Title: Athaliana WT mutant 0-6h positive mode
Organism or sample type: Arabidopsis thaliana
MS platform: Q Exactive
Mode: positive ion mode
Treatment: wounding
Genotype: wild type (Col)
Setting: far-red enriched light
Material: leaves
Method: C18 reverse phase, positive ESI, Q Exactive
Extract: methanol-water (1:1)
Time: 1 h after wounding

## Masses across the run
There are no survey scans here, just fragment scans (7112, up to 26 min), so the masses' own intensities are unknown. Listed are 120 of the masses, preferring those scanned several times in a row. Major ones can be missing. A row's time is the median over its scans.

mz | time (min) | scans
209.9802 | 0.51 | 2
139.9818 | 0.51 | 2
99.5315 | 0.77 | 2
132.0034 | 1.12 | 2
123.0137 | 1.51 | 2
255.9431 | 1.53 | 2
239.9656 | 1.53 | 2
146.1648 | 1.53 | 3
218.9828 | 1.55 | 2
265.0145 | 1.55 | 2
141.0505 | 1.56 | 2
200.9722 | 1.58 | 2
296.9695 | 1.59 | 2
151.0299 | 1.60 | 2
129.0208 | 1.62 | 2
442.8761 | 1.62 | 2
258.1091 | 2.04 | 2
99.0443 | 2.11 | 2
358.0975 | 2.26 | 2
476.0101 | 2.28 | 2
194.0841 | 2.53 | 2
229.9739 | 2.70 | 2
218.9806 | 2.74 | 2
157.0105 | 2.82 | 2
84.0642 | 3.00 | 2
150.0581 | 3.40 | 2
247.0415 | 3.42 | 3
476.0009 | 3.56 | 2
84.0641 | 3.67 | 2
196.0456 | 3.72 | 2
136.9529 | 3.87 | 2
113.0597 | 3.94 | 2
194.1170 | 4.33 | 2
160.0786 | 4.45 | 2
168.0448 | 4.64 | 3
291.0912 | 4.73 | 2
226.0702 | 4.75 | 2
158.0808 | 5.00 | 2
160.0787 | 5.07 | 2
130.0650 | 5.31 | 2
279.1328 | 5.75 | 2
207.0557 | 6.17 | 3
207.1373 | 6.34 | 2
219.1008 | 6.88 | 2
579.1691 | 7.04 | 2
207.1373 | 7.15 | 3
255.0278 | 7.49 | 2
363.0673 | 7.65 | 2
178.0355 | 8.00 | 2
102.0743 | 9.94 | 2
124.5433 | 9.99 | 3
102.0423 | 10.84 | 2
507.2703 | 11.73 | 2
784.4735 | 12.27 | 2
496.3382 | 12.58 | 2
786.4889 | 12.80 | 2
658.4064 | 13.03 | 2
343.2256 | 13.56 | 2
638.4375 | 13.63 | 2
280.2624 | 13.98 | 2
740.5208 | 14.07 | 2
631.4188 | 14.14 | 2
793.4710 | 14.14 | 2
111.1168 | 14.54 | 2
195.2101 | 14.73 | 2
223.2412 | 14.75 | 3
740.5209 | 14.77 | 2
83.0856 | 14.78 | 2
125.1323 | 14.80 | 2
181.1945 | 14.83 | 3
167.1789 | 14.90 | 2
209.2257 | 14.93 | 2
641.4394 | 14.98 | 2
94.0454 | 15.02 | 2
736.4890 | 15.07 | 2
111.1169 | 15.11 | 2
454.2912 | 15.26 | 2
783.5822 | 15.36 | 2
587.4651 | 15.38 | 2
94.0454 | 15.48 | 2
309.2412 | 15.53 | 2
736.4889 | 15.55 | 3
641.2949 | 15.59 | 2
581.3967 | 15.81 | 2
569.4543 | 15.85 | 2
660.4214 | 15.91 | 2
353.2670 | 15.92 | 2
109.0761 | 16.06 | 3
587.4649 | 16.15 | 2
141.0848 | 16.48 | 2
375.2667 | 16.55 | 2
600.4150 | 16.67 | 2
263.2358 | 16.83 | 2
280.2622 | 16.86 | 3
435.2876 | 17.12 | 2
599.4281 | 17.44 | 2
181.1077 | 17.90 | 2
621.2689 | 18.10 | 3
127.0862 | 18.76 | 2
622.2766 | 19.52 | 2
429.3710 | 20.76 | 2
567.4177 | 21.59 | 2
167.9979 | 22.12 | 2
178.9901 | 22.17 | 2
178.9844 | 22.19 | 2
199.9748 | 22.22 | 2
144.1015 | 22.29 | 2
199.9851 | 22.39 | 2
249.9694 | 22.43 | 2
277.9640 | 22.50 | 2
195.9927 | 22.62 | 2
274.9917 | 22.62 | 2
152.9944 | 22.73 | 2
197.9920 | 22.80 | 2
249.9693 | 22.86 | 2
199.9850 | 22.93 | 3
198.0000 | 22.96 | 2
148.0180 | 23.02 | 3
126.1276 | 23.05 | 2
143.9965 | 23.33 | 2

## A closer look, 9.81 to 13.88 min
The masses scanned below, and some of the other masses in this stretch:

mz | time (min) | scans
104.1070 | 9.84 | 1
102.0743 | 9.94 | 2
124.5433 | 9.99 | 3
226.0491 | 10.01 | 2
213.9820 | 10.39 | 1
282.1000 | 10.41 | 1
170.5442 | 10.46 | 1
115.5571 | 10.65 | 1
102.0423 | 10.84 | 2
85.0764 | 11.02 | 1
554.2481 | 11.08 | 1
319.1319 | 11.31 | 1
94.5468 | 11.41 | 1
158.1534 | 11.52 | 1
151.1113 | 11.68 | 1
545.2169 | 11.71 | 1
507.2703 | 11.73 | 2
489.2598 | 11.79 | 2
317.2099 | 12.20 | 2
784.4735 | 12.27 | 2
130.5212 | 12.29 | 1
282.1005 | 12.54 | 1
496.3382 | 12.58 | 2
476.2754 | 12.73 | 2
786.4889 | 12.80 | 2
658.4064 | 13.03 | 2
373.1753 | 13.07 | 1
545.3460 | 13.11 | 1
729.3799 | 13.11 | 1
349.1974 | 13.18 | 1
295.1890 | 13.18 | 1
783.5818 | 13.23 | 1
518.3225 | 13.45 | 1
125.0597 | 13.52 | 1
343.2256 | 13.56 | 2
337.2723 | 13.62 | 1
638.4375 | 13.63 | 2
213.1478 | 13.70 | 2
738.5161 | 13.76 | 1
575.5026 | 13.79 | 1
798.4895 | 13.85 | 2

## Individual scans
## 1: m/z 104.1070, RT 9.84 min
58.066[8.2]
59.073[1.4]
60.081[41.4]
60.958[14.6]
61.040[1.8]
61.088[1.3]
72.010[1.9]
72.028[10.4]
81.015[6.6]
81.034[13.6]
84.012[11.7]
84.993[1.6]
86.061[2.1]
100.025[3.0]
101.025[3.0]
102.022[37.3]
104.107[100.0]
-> Tentative composition C5H14NO+. This spectrum alone may not be enough to confirm it.

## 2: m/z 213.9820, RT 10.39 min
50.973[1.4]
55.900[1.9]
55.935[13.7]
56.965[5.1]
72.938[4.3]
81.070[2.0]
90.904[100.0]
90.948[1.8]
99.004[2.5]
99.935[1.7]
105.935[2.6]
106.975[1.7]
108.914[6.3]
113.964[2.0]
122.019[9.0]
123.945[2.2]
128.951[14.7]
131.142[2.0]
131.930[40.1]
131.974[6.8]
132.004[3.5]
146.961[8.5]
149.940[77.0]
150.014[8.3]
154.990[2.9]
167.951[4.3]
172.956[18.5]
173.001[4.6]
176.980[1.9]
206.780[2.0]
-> Reads as inorganic or metal-containing ion. Estimated probability 0.80.

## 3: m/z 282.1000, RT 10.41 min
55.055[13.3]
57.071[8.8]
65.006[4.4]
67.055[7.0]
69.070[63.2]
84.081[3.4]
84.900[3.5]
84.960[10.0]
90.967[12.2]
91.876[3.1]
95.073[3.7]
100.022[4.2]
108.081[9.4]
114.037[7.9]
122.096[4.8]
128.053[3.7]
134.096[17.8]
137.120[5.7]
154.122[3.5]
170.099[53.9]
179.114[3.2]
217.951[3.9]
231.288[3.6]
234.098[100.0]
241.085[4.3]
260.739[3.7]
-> Likely formula C11H23NOS3 ([M+H]+, ion C11H24NOS3+). Estimated probability 0.74.
Peak formulas, by exact mass:
  55.055 C4H7+
  57.071 C4H9+
  65.006 CH5OS+
  67.055 C5H7+
  69.070 C5H9+
  90.967 C2H3S2+
  100.022 C4H6NS+
  108.081 C7H10N+
  114.037 C5H8NS+
  122.096 C8H12N+
  134.096 C9H12N+
  170.099 C9H16NS+
  234.098 C10H20NOS2+ (loss of CH4S)
Chance of each structure for C11H23NOS3 [M+H]+:
  CSC(=S)NCCCCCCCC[S+](C)[O-] (in silico) (16%)
  something else (84%)

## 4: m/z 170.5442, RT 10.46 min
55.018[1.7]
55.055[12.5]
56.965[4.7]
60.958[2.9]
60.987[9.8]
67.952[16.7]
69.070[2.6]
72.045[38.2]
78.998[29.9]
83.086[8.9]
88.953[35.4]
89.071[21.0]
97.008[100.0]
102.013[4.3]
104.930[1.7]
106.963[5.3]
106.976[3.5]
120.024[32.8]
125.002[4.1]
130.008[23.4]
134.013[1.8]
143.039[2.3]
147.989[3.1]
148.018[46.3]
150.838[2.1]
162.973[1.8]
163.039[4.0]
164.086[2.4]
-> No annotation.

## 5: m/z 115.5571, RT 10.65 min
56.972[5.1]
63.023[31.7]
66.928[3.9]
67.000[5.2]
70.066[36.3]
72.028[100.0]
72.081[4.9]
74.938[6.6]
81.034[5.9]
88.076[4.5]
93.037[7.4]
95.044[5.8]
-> Unassigned.

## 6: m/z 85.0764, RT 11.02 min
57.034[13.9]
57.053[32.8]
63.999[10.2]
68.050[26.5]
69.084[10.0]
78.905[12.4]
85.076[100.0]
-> Tentative composition C4H9N2+.

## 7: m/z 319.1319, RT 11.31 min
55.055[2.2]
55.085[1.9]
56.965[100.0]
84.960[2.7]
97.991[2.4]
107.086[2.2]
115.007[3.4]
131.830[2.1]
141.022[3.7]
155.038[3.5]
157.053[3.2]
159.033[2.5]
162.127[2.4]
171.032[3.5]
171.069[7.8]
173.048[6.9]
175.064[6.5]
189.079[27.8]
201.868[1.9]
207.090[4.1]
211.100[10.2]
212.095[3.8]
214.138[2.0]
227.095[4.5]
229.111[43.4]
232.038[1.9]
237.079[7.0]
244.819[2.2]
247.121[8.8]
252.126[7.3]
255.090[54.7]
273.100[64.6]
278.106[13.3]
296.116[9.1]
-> Likely calcium adduct ion: CaC15H23N2O3+. Estimated probability 0.73.

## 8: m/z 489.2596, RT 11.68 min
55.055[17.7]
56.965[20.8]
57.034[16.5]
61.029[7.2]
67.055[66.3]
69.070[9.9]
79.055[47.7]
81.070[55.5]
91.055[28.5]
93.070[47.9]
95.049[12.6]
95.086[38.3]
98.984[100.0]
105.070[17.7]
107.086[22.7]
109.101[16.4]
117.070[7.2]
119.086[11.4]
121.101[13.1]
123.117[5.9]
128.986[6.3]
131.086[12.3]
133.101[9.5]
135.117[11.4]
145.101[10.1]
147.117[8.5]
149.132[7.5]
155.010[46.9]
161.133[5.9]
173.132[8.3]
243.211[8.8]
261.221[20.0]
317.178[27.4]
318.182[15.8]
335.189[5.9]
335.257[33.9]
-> Tentative composition C24H42O8P+. Estimated probability 0.52.
Peak formulas, by exact mass:
  55.055 C4H7+
  57.034 C3H5O+
  61.029 C2H5O2+
  67.055 C5H7+
  69.070 C5H9+
  79.055 C6H7+
  81.070 C6H9+
  91.055 C7H7+
  93.070 C7H9+
  95.049 C6H7O+
  95.086 C7H11+
  98.984 H4O4P+
  105.070 C8H9+
  107.086 C8H11+
  109.101 C8H13+
  117.070 C9H9+
  119.086 C9H11+
  121.101 C9H13+
  123.117 C9H15+
  131.086 C10H11+
  133.101 C10H13+
  135.117 C10H15+
  145.101 C11H13+
  147.117 C11H15+
  149.132 C11H17+
  155.010 C3H8O5P+
  161.133 C12H17+
  173.132 C13H17+
  243.211 C18H27+
  261.221 C18H29O+
  318.182 C19H26O4+•
  335.257 C21H35O3+

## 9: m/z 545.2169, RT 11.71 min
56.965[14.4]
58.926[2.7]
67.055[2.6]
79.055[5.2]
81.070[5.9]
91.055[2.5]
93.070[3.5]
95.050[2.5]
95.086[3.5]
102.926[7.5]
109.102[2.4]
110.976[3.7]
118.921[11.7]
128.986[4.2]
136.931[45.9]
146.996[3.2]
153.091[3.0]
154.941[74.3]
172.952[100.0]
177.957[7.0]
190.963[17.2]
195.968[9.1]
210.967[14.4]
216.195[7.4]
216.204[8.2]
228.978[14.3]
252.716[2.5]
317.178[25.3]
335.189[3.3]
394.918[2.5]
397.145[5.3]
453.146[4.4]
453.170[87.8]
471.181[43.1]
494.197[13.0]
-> Low-mass fragments fit 81.070 C6H9+, 79.055 C6H7+.

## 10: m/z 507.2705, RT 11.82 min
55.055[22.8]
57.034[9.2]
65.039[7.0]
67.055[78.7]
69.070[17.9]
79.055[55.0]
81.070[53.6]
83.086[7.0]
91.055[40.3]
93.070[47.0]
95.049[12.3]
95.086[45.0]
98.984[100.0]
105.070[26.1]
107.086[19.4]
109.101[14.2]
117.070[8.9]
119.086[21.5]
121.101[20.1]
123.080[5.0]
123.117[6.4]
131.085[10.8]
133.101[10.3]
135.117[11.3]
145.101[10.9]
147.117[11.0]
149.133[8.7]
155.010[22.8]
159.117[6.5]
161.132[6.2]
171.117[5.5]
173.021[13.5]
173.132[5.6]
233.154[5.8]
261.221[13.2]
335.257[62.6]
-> Likely the lipid LPG 18:3 (C24H43O9P, [M+H]+). Estimated probability 0.89.
Peak formulas, by exact mass:
  55.055 C4H7+
  57.034 C3H5O+
  65.039 C5H5+
  67.055 C5H7+
  69.070 C5H9+
  79.055 C6H7+
  81.070 C6H9+
  83.086 C6H11+
  91.055 C7H7+
  93.070 C7H9+
  95.049 C6H7O+
  95.086 C7H11+
  98.984 H4O4P+
  105.070 C8H9+
  107.086 C8H11+
  109.101 C8H13+
  117.070 C9H9+
  119.086 C9H11+
  121.101 C9H13+
  123.080 C8H11O+
  123.117 C9H15+
  131.085 C10H11+
  133.101 C10H13+
  135.117 C10H15+
  145.101 C11H13+
  147.117 C11H15+
  149.133 C11H17+
  155.010 C3H8O5P+
  159.117 C12H15+
  161.132 C12H17+
  171.117 C13H15+
  173.021 C3H10O6P+
  173.132 C13H17+
  233.154 C15H21O2+
  261.221 C18H29O+
  335.257 C21H35O3+

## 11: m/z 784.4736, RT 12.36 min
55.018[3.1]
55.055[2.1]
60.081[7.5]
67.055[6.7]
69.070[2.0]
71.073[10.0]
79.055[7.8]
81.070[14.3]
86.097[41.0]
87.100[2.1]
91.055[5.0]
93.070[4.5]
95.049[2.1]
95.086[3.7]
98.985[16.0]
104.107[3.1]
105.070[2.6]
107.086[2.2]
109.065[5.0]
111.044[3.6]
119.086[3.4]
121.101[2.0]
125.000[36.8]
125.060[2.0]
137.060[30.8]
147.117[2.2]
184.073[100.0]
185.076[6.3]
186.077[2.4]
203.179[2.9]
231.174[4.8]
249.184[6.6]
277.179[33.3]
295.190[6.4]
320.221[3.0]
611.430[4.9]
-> Low-mass fragments fit 91.055 C7H7+, 86.097 C5H12N+, 81.070 C6H9+, 79.055 C6H7+, 67.055 C5H7+, 60.081 C3H10N+.

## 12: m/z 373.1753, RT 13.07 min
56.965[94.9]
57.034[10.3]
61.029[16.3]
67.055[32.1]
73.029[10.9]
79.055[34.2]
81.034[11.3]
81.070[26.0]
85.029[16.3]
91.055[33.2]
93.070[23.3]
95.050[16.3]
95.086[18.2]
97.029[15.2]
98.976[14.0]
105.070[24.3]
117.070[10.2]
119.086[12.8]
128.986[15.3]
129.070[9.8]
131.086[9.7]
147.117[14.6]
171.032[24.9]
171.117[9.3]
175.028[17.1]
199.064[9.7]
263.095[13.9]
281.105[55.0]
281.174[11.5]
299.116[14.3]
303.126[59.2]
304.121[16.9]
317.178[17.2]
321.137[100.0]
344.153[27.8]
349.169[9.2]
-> Low-mass fragments fit 171.117 C13H15+, 147.117 C11H15+, 131.086 C10H11+, 129.070 C10H9+, 119.086 C9H11+, 117.070 C9H9+, 105.070 C8H9+, 97.029 C5H5O2+, 95.086 C7H11+, 95.050 C6H7O+, 93.070 C7H9+, 91.055 C7H7+, 85.029 C4H5O2+, 81.070 C6H9+, 81.034 C5H5O+, 79.055 C6H7+, 73.029 C3H5O2+, 67.055 C5H7+, 61.029 C2H5O2+, 57.034 C3H5O+.

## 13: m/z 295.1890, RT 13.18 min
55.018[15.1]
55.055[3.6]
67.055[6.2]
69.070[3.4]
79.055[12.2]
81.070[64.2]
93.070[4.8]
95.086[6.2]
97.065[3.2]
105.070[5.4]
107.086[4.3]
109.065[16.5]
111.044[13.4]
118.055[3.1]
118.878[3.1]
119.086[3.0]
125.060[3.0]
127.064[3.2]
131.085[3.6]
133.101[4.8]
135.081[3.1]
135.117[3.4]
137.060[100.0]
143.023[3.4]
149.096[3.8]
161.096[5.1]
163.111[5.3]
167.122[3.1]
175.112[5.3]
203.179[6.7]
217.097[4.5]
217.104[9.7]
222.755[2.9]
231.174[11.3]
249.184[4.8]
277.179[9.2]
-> Composition C17H27O4+; not identified further. A better scan would help confirm this. Estimated probability 0.93.
Peak formulas, by exact mass:
  55.018 C3H3O+
  67.055 C5H7+
  79.055 C6H7+
  81.070 C6H9+
  93.070 C7H9+
  95.086 C7H11+
  105.070 C8H9+
  107.086 C8H11+
  109.065 C7H9O+
  111.044 C6H7O2+
  133.101 C10H13+
  137.060 C8H9O2+
  161.096 C11H13O+
  163.111 C11H15O+
  175.112 C12H15O+
  203.179 C15H23+ (loss of C2H4O4)
  231.174 C16H23O+ (loss of CH2O2 + H2O)
  249.184 C16H25O2+ (loss of CH2O2)
  277.179 C17H25O3+ (loss of H2O)

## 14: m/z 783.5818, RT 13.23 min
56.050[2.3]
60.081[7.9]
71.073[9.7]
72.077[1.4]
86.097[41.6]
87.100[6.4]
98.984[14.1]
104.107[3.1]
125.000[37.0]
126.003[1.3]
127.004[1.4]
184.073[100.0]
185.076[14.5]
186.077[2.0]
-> Low-mass fragments fit 86.097 C5H12N+, 60.081 C3H10N+.

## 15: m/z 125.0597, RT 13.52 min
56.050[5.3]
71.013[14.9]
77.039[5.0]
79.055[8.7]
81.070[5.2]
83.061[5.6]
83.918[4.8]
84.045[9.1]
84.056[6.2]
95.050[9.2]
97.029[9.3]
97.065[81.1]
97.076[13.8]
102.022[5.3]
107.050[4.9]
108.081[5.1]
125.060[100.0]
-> Likely formula C7H8O2 ([M+H]+, ion C7H9O2+). Estimated probability 0.84.
Peak formulas, by exact mass:
  71.013 C3H3O2+ (loss of C4H6)
  77.039 C6H5+ (loss of CH4O2)
  79.055 C6H7+ (loss of CH2O2)
  81.070 C6H9+ (loss of CO2)
  95.050 C6H7O+ (loss of CH2O)
  97.029 C5H5O2+ (loss of C2H4)
  97.065 C6H9O+ (loss of CO)
  107.050 C7H7O+ (loss of H2O)
  125.060 C7H9O2+ (precursor)

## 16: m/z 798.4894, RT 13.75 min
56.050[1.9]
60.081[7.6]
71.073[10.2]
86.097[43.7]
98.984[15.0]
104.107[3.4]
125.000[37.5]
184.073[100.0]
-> Tentative composition C42H73NO11P+. Estimated probability 0.76. Likely class: Glycerophospholipids.
Peak formulas, by exact mass:
  60.081 C3H10N+
  86.097 C5H12N+
  98.984 H4O4P+
  125.000 C2H6O4P+
  184.073 C5H15NO4P+

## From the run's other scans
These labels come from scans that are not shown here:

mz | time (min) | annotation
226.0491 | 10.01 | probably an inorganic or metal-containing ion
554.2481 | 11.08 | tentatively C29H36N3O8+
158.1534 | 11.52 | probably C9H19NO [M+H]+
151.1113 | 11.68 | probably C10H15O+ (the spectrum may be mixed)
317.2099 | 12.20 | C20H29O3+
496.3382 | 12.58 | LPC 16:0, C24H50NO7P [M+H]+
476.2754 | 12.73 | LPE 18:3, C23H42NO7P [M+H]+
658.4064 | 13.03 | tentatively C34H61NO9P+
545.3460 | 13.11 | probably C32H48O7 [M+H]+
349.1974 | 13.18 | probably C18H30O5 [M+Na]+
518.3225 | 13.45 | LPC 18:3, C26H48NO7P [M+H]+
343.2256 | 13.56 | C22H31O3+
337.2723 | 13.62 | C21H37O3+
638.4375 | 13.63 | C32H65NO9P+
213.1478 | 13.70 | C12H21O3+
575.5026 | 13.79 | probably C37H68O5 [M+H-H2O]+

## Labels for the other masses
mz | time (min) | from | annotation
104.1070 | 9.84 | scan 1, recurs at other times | tentatively C5H14NO+ (perhaps background, or a peak's tail)
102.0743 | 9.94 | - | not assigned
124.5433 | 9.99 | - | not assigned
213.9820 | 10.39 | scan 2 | probably an inorganic or metal-containing ion
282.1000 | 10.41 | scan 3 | probably C11H23NOS3 [M+H]+
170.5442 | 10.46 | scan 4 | not assigned
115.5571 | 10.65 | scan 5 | not assigned
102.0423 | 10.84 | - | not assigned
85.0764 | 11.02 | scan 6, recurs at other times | tentatively C4H9N2+ (perhaps background, or a peak's tail)
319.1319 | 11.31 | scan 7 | probably a calcium adduct ion
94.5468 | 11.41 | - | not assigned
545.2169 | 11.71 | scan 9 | not assigned
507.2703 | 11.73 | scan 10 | likely LPG 18:3, C24H43O9P [M+H]+
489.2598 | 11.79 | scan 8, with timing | probably [M+H-H2O]+ of the molecule that gives 507.2703 (likely LPG 18:3)
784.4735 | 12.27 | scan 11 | not assigned
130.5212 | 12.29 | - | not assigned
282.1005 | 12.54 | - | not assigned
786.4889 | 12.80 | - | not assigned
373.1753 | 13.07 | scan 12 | not assigned
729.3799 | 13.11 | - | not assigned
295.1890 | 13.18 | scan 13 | probably C17H27O4+
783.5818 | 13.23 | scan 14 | not assigned
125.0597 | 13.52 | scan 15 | probably C7H8O2 [M+H]+
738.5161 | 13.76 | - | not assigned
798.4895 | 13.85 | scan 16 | tentatively C42H73NO11P+

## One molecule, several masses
- At 11.73 min, 2 masses probably come from one molecule, likely LPG 18:3 (C24H43O9P): 507.2703 [M+H]+ and 489.2598 [M+H-H2O]+.